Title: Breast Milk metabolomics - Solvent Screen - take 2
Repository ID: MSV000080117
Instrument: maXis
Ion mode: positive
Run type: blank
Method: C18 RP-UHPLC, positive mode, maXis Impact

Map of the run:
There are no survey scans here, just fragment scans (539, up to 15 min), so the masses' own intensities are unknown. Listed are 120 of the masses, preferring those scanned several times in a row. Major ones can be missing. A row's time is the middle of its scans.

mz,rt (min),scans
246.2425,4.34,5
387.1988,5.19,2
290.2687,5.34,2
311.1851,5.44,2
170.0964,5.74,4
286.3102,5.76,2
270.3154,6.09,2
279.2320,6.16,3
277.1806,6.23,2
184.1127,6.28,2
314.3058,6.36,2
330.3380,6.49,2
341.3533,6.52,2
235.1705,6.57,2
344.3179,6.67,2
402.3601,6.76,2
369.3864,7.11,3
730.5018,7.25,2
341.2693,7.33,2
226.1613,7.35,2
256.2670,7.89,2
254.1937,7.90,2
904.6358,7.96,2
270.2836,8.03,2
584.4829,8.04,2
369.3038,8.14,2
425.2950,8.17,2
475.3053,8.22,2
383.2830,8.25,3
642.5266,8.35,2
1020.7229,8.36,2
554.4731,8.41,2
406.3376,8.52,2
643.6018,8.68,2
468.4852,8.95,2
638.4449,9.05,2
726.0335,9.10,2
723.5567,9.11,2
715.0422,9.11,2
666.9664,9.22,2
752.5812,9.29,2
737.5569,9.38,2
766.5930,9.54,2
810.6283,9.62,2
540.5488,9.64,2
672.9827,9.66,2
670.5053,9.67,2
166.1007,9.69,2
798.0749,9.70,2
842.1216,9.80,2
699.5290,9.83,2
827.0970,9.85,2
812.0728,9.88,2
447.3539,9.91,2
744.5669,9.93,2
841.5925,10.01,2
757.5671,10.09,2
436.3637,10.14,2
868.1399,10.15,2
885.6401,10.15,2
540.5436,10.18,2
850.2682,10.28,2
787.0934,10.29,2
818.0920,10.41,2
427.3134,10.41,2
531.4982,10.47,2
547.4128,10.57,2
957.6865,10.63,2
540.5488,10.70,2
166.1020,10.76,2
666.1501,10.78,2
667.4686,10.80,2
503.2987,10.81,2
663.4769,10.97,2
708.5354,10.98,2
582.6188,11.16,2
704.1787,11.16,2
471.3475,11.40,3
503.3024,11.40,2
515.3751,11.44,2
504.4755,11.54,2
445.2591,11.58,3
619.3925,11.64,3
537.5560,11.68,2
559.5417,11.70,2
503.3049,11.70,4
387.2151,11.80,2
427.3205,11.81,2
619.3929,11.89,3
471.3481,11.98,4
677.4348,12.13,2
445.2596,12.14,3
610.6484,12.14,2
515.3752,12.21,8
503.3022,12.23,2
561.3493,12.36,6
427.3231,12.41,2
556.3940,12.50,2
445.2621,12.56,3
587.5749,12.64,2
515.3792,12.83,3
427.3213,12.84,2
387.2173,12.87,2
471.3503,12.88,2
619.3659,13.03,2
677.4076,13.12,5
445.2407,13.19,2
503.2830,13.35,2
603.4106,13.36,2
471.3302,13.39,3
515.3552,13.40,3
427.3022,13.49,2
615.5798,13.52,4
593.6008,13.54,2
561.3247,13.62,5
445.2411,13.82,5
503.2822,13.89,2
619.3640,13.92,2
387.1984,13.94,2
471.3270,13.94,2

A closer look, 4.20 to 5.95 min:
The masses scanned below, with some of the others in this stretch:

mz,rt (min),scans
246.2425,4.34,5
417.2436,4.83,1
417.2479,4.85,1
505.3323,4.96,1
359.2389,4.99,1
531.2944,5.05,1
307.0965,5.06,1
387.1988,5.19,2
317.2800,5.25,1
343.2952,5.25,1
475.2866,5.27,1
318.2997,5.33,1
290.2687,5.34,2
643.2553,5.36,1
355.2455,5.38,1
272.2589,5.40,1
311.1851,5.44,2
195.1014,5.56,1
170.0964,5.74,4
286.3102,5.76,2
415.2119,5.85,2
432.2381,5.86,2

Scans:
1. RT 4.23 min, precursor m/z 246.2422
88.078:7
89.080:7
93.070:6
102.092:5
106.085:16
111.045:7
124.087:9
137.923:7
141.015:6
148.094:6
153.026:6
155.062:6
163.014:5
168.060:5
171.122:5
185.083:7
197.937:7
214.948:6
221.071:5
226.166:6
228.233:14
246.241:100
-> Best ion formula, uncertain: C14H32NO2+.

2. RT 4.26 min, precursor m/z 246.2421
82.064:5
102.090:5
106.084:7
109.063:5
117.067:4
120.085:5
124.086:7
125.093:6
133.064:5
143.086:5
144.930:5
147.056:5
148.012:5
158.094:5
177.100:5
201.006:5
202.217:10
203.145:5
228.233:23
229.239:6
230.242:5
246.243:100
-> Best ion formula, uncertain: C14H32NO2+.

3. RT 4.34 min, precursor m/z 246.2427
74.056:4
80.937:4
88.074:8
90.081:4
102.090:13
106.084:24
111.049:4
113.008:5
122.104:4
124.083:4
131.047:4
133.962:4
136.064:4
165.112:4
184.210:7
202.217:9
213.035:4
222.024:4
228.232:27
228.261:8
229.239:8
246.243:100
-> Best ion formula, uncertain: C14H32NO2+.

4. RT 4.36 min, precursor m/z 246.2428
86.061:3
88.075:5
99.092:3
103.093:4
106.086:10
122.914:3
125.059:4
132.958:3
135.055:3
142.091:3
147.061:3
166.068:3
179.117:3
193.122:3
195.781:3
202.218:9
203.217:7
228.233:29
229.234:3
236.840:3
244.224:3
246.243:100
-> Best ion formula, uncertain: C14H32NO2+. Estimated probability 0.86.
Assigned peaks: 246.243 C14H32NO2+ (precursor); 228.233 C14H30NO+ (H2O lost); 202.218 C12H28NO+ (C2H4O lost); 106.086 C4H12NO2+; 88.075 C4H10NO+; 86.061 C4H8NO+
Ranked candidates for C14H28O2 [M+NH4]+: Myristic acid, CCCCCCCCCCCCCC(=O)O, p=26%; none of these, p=74%

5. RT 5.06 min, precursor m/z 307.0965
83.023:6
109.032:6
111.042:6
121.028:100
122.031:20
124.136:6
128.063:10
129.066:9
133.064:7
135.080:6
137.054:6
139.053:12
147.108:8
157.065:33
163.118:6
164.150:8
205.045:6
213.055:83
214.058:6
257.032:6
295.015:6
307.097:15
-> Best ion formula, uncertain: C19H15O4+. Estimated probability 0.61.
Assigned peaks: 307.097 C19H15O4+ (precursor); 213.055 C13H9O3+ (C6H6O lost); 157.065 C11H9O+; 139.053 C11H7+; 133.064 C9H9O+; 121.028 C7H5O2+; 111.042 C6H7O2+
Ranked candidates for C19H14O4 [M+H]+: Cc1ccc2occ(C=CC(=O)c3ccccc3O)c(=O)c2c1, p=14%; O=C(c1ccccc1O)c1cc(-c2ccc(O)cc2)ccc1O, p=3%; none of these, p=83%

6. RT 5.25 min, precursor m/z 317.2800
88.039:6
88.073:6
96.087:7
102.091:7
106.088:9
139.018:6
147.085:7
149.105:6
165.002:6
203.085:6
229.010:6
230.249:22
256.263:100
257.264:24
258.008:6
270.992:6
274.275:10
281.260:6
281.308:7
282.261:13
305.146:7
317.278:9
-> Neutral losses: HNCO to 274.275. Small ions: 88.039 C3H6NO2+. Tentative formulas, best first: C17H37N2O3+ 0.12.

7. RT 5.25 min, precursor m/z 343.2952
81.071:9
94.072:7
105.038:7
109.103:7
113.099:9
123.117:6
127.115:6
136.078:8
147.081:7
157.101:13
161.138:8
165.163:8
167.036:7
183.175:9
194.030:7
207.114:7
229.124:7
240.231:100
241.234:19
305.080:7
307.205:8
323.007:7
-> Best ion formula, uncertain: C19H39N2O3+. Estimated probability 0.86.
Assigned peaks: 240.231 C15H30NO+; 183.175 C12H23O+; 165.163 C12H21+; 157.101 C12H13+; 147.081 C10H11O+; 123.117 C9H15+; 109.103 C8H13+; 81.071 C6H9+

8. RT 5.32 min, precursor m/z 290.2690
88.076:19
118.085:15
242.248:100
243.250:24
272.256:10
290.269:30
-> C16H36NO3+; most likely C16H35NO3 as [M+H]+. No structure assigned. Estimated probability 0.77.
Assigned peaks: 290.269 C16H36NO3+ (precursor); 272.256 C16H34NO2+ (H2O lost); 242.248 C15H32NO+ (CH4O2 lost); 118.085 C5H12NO2+; 88.076 C4H10NO+
Ranked candidates for C16H35NO3 [M+H]+: N,N-bis(2-hydroxyethyl)dodecan-1-amine oxide, CCCCCCCCCCCC[N+]([O-])(CCO)CCO, p=46%; none of these, p=54%

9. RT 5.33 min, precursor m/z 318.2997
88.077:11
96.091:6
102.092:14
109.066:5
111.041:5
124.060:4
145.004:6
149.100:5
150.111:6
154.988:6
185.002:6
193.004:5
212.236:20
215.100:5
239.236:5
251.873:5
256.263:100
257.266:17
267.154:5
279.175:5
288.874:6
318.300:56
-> Best ion formula, uncertain: C18H40NO3+. Estimated probability 0.85.
Assigned peaks: 318.300 C18H40NO3+ (precursor); 256.263 C16H34NO+ (C2H6O2 lost); 239.236 C16H31O+; 212.236 C14H30N+; 150.111 C6H16NO3+; 109.066 C7H9O+; 102.092 C5H12NO+; 88.077 C4H10NO+

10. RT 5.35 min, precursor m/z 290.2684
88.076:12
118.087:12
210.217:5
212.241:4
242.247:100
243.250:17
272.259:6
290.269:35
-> Best ion formula, uncertain: C16H36NO3+. This scan alone may not settle the call. Estimated probability 0.83.
Assigned peaks: 290.269 C16H36NO3+ (precursor); 272.259 C16H34NO2+ (H2O lost); 242.247 C15H32NO+ (CH4O2 lost); 118.087 C5H12NO2+; 88.076 C4H10NO+

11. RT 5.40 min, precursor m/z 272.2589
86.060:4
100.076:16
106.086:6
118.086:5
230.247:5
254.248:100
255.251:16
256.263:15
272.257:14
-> C16H34NO2+; most likely C16H33NO2 as [M+H]+. No structure assigned. Estimated probability 0.77.
Assigned peaks: 272.257 C16H34NO2+ (precursor); 254.248 C16H32NO+ (H2O lost); 230.247 C14H32NO+ (C2H2O lost); 118.086 C5H12NO2+; 106.086 C4H12NO2+; 100.076 C5H10NO+; 86.060 C4H8NO+
Ranked candidates for C16H33NO2 [M+H]+: CCCCCCCCCCCCN1CCOC(O)C1 (in silico), p=11%; none of these, p=89%

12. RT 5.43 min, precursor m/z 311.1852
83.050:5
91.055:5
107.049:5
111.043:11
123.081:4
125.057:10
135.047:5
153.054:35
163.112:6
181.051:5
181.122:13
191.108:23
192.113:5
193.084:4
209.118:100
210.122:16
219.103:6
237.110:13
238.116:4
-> C17H27O5+; most likely C17H26O5 as [M+H]+. No structure assigned. Estimated probability 0.86.
Assigned peaks: 237.110 C13H17O4+ (C4H10O lost); 209.118 C12H17O3+; 193.084 C11H13O3+; 191.108 C12H15O2+; 181.122 C11H17O2+; 181.051 C9H9O4+; 163.112 C11H15O+; 153.054 C8H9O3+; 123.081 C8H11O+; 111.043 C6H7O2+; 107.049 C7H7O+; 91.055 C7H7+; 83.050 C5H7O+

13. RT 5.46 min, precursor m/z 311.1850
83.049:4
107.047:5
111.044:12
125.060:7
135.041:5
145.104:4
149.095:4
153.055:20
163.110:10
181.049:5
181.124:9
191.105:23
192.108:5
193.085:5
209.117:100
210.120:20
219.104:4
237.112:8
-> C17H27O5+; most likely C17H26O5 as [M+H]+. No structure assigned. Estimated probability 0.87.
Assigned peaks: 237.112 C13H17O4+ (C4H10O lost); 209.117 C12H17O3+; 193.085 C11H13O3+; 191.105 C12H15O2+; 181.124 C11H17O2+; 181.049 C9H9O4+; 163.110 C11H15O+; 153.055 C8H9O3+; 149.095 C10H13O+; 125.060 C7H9O2+; 111.044 C6H7O2+; 83.049 C5H7O+

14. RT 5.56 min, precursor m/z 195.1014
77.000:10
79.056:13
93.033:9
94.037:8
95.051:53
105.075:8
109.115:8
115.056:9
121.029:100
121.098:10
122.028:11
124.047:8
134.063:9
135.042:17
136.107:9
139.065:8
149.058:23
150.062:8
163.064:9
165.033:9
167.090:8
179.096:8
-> C11H15O3+; most likely C11H14O3 as [M+H]+. No structure assigned. Estimated probability 0.83.
Assigned peaks: 149.058 C9H9O2+ (C2H6O lost); 135.042 C8H7O2+ (C3H8O lost); 121.029 C7H5O2+ (C4H10O lost); 95.051 C6H7O+; 93.033 C6H5O+; 79.056 C6H7+
Ranked candidates for C11H14O3 [M+H]+: Isobutyl 4-hydroxybenzoate, CC(C)COC(=O)c1ccc(O)cc1, p=10%; Butyl paraben, CCCCOC(=O)c1ccc(O)cc1, p=9%; Isobutyl salicylate, CC(C)COC(=O)c1ccccc1O, p=5%; none of these, p=76%

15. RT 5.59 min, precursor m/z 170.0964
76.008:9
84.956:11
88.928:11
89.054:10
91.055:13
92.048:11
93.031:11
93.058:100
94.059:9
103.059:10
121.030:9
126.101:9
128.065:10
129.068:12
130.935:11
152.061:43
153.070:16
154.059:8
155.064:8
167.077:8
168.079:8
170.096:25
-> The ion is C12H12N+. Estimated probability 0.98.
Assigned peaks: 170.096 C12H12N+ (precursor); 153.070 C12H9+ (NH3 lost); 92.048 C6H6N+ (C6H6 lost); 91.055 C7H7+ (C5H5N lost)

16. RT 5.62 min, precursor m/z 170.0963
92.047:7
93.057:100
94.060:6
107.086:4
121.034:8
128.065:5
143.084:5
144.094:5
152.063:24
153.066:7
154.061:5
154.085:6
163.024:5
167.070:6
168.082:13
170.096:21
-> The ion is C12H12N+. Estimated probability 1.00. Class: Benzene and substituted derivatives.
Assigned peaks: 170.096 C12H12N+ (precursor); 143.084 C11H11+ (HCN lost)

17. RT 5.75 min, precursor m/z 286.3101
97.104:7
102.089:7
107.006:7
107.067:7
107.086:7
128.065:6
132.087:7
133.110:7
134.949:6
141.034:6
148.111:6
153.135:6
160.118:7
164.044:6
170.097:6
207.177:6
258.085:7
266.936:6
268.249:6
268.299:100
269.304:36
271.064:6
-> A weak lead: SPB 18:0;O, C18H39NO, [M+H]+. Estimated probability 0.52.
Assigned peaks: 268.299 C18H38N+ (H2O lost)

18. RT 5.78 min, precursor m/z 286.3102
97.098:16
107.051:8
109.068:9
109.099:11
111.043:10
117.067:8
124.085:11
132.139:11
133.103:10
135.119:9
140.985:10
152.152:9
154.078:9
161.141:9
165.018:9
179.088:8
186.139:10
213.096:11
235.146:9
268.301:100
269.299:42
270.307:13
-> A weak lead: SPB 18:0;O, C18H39NO, [M+H]+. Some main peaks are unassigned, so the spectrum may be mixed.

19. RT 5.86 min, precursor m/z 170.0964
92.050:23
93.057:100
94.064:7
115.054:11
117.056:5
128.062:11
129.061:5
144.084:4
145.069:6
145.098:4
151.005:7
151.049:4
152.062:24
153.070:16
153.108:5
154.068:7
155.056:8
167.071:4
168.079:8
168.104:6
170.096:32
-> The ion is C12H12N+. Estimated probability 1.00.
Assigned peaks: 170.096 C12H12N+ (precursor); 153.070 C12H9+ (NH3 lost); 115.054 C9H7+ (C3H5N lost); 94.064 C6H8N+ (C6H4 lost); 92.050 C6H6N+ (C6H6 lost)

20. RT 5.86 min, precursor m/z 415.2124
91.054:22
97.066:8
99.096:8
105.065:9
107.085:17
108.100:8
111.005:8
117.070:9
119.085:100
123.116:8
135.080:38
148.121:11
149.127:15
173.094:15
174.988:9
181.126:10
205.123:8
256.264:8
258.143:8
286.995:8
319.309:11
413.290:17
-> Best ion formula, uncertain: C22H32NaO6+. Estimated probability 0.59.
Assigned peaks: 205.123 C13H17O2+; 135.080 C9H11O+; 119.085 C9H11+; 117.070 C9H9+; 111.005 C3H4NaO3+; 107.085 C8H11+; 97.066 C6H9O+; 91.054 C7H7+
Ranked candidates for C22H32O6 [M+Na]+: CC(=O)OC1(C)C(OC(=O)C2(C)OC2C)CCC2(C)CC(=O)C(=C(C)C)CC21, p=22%; none of these, p=78%

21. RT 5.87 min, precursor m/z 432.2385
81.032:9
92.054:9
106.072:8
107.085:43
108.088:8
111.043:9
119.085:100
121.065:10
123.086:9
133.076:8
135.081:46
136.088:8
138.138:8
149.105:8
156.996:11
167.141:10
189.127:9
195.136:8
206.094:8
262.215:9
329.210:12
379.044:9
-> Best ion formula, uncertain: C24H34NO6+. Another ion of the same compound would help confirm this. Estimated probability 0.74.
Assigned peaks: 329.210 C21H29O3+; 262.215 C17H28NO+; 195.136 C12H19O2+; 189.127 C13H17O+; 167.141 C11H19O+; 135.081 C9H11O+; 121.065 C8H9O+; 119.085 C9H11+; 111.043 C6H7O2+; 107.085 C8H11+; 81.032 C5H5O+

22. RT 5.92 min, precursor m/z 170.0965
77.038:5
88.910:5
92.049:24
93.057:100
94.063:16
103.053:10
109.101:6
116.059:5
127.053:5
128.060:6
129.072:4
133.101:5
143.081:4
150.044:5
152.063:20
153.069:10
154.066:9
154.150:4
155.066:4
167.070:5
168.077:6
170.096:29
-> The ion is C12H12N+. Estimated probability 1.00.
Assigned peaks: 170.096 C12H12N+ (precursor); 154.066 C11H8N+ (CH4 lost); 153.069 C12H9+ (NH3 lost); 127.053 C10H7+ (C2H5N lost); 103.053 C8H7+ (C4H5N lost); 92.049 C6H6N+ (C6H6 lost); 77.038 C6H5+ (C6H7N lost)

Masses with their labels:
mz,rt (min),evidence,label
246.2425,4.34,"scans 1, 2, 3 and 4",tentatively C14H32NO2+
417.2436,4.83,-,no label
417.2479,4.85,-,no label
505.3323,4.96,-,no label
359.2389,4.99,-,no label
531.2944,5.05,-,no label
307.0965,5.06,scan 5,tentatively C19H15O4+
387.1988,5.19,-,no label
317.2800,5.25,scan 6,no label
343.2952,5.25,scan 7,tentatively C19H39N2O3+
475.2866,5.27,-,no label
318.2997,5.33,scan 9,tentatively C18H40NO3+
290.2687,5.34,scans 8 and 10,probably C16H35NO3 [M+H]+
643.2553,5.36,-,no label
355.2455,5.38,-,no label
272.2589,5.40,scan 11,probably C16H33NO2 [M+H]+
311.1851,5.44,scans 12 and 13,probably C17H26O5 [M+H]+
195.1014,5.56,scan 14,probably C11H14O3 [M+H]+
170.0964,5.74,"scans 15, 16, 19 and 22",C12H12N+
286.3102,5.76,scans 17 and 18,"tentatively SPB 18:0;O, C18H39NO [M+H]+"
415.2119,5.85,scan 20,tentatively C22H32NaO6+
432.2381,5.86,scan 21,tentatively C24H34NO6+